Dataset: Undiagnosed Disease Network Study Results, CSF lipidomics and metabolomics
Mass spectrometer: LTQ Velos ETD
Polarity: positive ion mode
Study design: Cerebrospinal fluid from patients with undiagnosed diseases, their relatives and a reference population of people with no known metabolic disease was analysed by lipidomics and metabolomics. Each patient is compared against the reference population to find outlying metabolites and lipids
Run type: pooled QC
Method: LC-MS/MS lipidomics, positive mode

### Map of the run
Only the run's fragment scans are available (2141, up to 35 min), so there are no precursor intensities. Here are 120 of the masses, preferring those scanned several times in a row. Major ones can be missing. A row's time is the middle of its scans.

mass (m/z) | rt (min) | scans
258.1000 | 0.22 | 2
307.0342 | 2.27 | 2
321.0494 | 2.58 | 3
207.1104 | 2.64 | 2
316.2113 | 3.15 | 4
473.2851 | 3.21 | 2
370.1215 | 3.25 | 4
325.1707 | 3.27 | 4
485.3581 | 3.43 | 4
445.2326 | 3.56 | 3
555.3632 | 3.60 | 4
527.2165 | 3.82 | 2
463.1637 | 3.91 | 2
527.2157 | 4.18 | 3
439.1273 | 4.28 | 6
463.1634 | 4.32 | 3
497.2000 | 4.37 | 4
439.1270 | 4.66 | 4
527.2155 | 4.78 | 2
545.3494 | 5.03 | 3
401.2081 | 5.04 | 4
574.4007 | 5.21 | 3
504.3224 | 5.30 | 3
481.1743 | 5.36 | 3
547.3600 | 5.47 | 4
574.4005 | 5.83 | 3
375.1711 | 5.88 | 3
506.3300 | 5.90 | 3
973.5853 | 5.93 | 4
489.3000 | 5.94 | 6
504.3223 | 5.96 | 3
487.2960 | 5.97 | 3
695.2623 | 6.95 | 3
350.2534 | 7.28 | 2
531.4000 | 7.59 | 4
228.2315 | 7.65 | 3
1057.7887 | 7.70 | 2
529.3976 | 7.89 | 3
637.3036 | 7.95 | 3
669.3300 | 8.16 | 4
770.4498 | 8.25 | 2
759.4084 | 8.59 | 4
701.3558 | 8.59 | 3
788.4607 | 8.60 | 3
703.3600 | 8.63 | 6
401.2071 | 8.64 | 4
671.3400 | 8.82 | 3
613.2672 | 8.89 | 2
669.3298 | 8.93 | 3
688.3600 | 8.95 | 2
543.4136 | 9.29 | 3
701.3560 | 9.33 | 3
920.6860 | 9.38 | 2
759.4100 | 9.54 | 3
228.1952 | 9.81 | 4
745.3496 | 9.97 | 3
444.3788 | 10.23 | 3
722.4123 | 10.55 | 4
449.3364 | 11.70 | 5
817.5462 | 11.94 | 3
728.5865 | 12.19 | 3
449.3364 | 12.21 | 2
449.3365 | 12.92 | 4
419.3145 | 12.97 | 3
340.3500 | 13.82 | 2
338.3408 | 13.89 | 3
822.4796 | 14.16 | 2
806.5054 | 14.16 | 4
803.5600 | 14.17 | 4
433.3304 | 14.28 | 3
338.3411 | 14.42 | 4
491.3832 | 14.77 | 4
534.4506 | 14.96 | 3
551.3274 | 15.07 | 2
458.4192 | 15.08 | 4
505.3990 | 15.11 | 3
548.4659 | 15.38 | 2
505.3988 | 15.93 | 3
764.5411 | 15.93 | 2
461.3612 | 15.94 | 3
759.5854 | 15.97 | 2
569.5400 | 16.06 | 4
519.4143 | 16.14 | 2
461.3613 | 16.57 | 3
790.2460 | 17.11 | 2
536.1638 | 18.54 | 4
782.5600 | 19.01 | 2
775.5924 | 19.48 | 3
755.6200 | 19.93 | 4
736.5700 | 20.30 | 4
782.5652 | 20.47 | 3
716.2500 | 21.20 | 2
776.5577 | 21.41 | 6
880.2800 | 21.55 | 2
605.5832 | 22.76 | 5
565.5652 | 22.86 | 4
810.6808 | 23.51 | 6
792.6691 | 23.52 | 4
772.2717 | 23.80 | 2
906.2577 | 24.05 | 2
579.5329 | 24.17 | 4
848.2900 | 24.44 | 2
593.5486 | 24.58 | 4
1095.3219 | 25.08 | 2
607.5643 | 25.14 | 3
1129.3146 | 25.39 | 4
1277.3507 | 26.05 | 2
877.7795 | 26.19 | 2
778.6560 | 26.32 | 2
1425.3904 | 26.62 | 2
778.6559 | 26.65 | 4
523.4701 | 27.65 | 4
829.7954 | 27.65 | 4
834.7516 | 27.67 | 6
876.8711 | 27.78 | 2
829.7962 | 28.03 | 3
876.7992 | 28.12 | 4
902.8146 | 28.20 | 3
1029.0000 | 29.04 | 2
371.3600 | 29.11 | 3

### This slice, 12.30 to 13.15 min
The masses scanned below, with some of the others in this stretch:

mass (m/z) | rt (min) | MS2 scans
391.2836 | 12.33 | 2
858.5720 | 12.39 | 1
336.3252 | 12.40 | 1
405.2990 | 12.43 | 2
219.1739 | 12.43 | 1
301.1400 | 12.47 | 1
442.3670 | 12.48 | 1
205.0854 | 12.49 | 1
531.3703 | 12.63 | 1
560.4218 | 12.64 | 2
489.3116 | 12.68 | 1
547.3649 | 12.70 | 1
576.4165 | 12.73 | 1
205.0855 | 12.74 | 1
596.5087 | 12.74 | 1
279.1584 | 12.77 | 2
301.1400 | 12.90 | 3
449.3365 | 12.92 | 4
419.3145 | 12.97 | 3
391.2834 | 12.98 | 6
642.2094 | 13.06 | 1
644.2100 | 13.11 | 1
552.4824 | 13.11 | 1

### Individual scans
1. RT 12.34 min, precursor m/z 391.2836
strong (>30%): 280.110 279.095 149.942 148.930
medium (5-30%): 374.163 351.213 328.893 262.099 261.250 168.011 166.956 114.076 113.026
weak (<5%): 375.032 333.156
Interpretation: Best ion formula, uncertain: C24H39O4+. This scan alone may not settle the call. Much of the strong signal is not assigned to this ion.

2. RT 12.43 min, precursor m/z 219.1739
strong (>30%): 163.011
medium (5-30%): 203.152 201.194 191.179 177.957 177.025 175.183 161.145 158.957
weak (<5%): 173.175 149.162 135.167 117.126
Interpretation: Best ion formula, uncertain: C15H23O+. This scan alone may not settle the call. Much of the strong signal is not assigned to this ion.

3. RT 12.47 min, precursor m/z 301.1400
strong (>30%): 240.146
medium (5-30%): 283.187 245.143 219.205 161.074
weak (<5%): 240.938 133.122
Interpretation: Best ion formula, uncertain: C16H22NaO4+. This scan alone may not settle the call.

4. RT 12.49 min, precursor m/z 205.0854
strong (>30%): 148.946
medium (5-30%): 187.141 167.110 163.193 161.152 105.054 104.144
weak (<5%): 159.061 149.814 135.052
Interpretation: Best ion formula, uncertain: C12H13O3+. This scan alone may not settle the call. Much of the strong signal is not assigned to this ion.

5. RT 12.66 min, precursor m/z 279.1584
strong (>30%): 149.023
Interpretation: C16H23O4+; most likely C16H22O4 as [M+H]+. No structure assigned. Confidence 0.89. Class: Benzene and substituted derivatives. This scan alone may not settle the call.
Chance of each structure for C16H22O4 [M+H]+: Octyl hydrogen phthalate, CCCCCCCCOC(=O)c1ccccc1C(=O)O, p=0.14; Dibutyl phthalate, CCCCOC(=O)c1ccccc1C(=O)OCCCC, p=0.06; Diisobutyl phthalate, CC(C)COC(=O)c1ccccc1C(=O)OCC(C)C, p=0.05; none of these, p=0.75
Peak formulas, by exact mass: 149.023 C8H5O3+ loss of C8H18O

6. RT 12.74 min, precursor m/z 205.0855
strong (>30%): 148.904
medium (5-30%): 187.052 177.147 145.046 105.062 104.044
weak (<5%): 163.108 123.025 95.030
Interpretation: Best ion formula, uncertain: C12H13O3+. This scan alone may not settle the call. Much of the strong signal is not assigned to this ion.

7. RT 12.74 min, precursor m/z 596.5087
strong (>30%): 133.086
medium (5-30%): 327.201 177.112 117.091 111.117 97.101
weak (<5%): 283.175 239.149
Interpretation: Tentatively CCCCCCCCCCCCCCCCCCOCCOCCOCCOCCOCCOCCOCCO or a related isomer (C32H66O8, [M+NH4]+). Confidence 0.68. Class: Organooxygen compounds.
Peak formulas, by exact mass: 97.101 C7H13+; 111.117 C8H15+; 117.091 C6H13O2+; 327.201 C14H31O8+

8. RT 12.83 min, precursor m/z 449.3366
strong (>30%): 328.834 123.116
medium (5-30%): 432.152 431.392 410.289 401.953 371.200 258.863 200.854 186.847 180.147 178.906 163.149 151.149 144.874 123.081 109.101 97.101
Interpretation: Best ion formula, uncertain: C26H45N2O4+. This scan alone may not settle the call.

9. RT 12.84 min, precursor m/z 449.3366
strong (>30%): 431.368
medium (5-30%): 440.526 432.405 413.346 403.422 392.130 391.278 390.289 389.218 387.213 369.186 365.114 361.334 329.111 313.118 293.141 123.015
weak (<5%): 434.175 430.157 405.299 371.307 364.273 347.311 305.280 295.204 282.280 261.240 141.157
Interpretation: Best ion formula, uncertain: C26H45N2O4+. This scan alone may not settle the call. Much of the strong signal is not assigned to this ion.

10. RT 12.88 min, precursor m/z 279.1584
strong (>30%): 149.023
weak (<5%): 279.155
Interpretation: C16H23O4+; most likely C16H22O4 as [M+H]+. No structure assigned. Confidence 0.89. Class: Benzene and substituted derivatives.
Chance of each structure for C16H22O4 [M+H]+: Dibutyl phthalate, CCCCOC(=O)c1ccccc1C(=O)OCCCC, p=0.30; Diisobutyl phthalate, CC(C)COC(=O)c1ccccc1C(=O)OCC(C)C, p=0.07; Octyl hydrogen phthalate, CCCCCCCCOC(=O)c1ccccc1C(=O)O, p=0.07; none of these, p=0.56
Peak formulas, by exact mass: 149.023 C8H5O3+ loss of C8H18O

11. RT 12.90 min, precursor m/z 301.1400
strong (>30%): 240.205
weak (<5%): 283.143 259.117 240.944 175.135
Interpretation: Composition C16H22NaO4+; not identified further. This scan alone may not settle the call.

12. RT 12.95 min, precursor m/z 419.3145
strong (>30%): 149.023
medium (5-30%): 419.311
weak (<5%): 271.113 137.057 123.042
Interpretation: C26H43O4+; most likely C26H42O4 as [M+H]+. No structure assigned. Confidence 0.81.
Chance of each structure for C26H42O4 [M+H]+: Diisononyl phthalate, CC(C)CCCCCCOC(=O)c1ccccc1C(=O)OCCCCCCC(C)C, p=0.09; Octyl decyl phthalate, CCCCCCCCCCOC(=O)c1ccccc1C(=O)OCCCCCCCC, p=0.06; 2-O-(5-methylhexyl) 1-O-undecyl benzene-1,2-dicarboxylate, CCCCCCCCCCCOC(=O)c1ccccc1C(=O)OCCCCC(C)C, p=0.05; 1-O-dodecyl 2-O-(4-methylpentyl) benzene-1,2-dicarboxylate, CCCCCCCCCCCCOC(=O)c1ccccc1C(=O)OCCCC(C)C, p=0.04; Dinonyl phthalate, CCCCCCCCCOC(=O)c1ccccc1C(=O)OCCCCCCCCC, p=0.04; none of these, p=0.72
Peak formulas, by exact mass: 149.023 C8H5O3+; 419.311 precursor

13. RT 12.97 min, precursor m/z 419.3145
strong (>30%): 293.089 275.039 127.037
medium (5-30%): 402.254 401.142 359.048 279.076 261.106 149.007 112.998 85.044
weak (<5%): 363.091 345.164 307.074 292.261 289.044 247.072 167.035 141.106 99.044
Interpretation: Best ion formula, uncertain: C26H43O4+. This scan alone may not settle the call. Much of the strong signal is not assigned to this ion.

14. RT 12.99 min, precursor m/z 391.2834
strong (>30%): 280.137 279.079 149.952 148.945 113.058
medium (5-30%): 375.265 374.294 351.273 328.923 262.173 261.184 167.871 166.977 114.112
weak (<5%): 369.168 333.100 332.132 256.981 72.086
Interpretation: Best ion formula, uncertain: C24H39O4+. Much of the strong signal is not assigned to this ion.

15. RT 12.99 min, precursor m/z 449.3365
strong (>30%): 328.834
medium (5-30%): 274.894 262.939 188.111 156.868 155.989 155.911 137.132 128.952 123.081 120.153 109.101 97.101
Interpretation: Best ion formula, uncertain: C26H45N2O4+. This scan alone may not settle the call.

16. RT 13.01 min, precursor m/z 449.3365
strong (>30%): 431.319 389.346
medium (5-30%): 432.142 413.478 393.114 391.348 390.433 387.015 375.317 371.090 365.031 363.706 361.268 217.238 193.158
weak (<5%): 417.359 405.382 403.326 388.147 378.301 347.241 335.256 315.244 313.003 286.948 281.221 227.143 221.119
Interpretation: Best ion formula, uncertain: C26H45N2O4+. Much of the strong signal is not assigned to this ion.

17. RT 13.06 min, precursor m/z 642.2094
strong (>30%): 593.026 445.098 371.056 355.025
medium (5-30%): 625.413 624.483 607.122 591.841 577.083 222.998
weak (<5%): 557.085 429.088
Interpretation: Reads as siloxane background ion. This scan alone may not settle the call. Confidence 0.93.

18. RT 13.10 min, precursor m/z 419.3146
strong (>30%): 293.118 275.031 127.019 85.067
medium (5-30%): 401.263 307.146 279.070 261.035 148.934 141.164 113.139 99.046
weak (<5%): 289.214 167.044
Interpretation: Composition C26H43O4+; not identified further. This scan alone may not settle the call. Much of the strong signal is not assigned to this ion.

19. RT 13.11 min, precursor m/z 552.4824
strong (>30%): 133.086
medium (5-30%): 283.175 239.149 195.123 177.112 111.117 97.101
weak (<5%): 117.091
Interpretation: Tentatively CCCCCCCCCCCCCCCCCCOCCOCCOCCOCCOCCOCCO or a related isomer (C30H62O7, [M+NH4]+). Confidence 0.56.
Peak formulas, by exact mass: 97.101 C7H13+; 111.117 C8H15+; 117.091 C6H13O2+; 195.123 C8H19O5+; 239.149 C10H23O6+; 283.175 C12H27O7+

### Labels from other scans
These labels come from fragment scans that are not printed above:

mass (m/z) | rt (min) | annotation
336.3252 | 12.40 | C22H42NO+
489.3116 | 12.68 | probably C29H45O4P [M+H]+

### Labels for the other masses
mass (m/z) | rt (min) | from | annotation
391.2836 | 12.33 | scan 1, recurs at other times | tentatively C24H39O4+ (the spectrum may be mixed) (perhaps background, or a peak's tail)
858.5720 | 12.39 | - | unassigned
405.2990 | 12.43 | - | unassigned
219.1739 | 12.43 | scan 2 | tentatively C15H23O+ (the spectrum may be mixed)
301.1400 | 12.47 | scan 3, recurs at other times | tentatively C16H22NaO4+ (perhaps background, or a peak's tail)
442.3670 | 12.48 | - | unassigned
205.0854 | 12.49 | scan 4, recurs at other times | tentatively C12H13O3+ (the spectrum may be mixed) (perhaps background, or a peak's tail)
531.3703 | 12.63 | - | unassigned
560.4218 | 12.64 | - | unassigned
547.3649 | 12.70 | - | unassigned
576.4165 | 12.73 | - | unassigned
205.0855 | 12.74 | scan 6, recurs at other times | tentatively C12H13O3+ (the spectrum may be mixed) (perhaps background, or a peak's tail)
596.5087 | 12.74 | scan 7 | tentatively CCCCCCCCCCCCCCCCCCOCCOCCOCCOCCOCCOCCOCCO or an isomer, C32H66O8 [M+NH4]+, usually a lab contaminant
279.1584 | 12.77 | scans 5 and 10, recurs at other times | probably C16H22O4 [M+H]+ (perhaps background, or a peak's tail)
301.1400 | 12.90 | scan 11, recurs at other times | probably C16H22NaO4+ (perhaps background, or a peak's tail)
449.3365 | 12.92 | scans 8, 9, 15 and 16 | tentatively C26H45N2O4+
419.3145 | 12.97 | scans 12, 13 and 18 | probably C26H42O4 [M+H]+
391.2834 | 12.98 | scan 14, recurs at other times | tentatively C24H39O4+ (the spectrum may be mixed) (perhaps background, or a peak's tail)
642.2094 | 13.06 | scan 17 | probably a siloxane background ion
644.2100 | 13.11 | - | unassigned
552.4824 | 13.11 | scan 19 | tentatively CCCCCCCCCCCCCCCCCCOCCOCCOCCOCCOCCOCCO or an isomer, C30H62O7 [M+NH4]+, usually a lab contaminant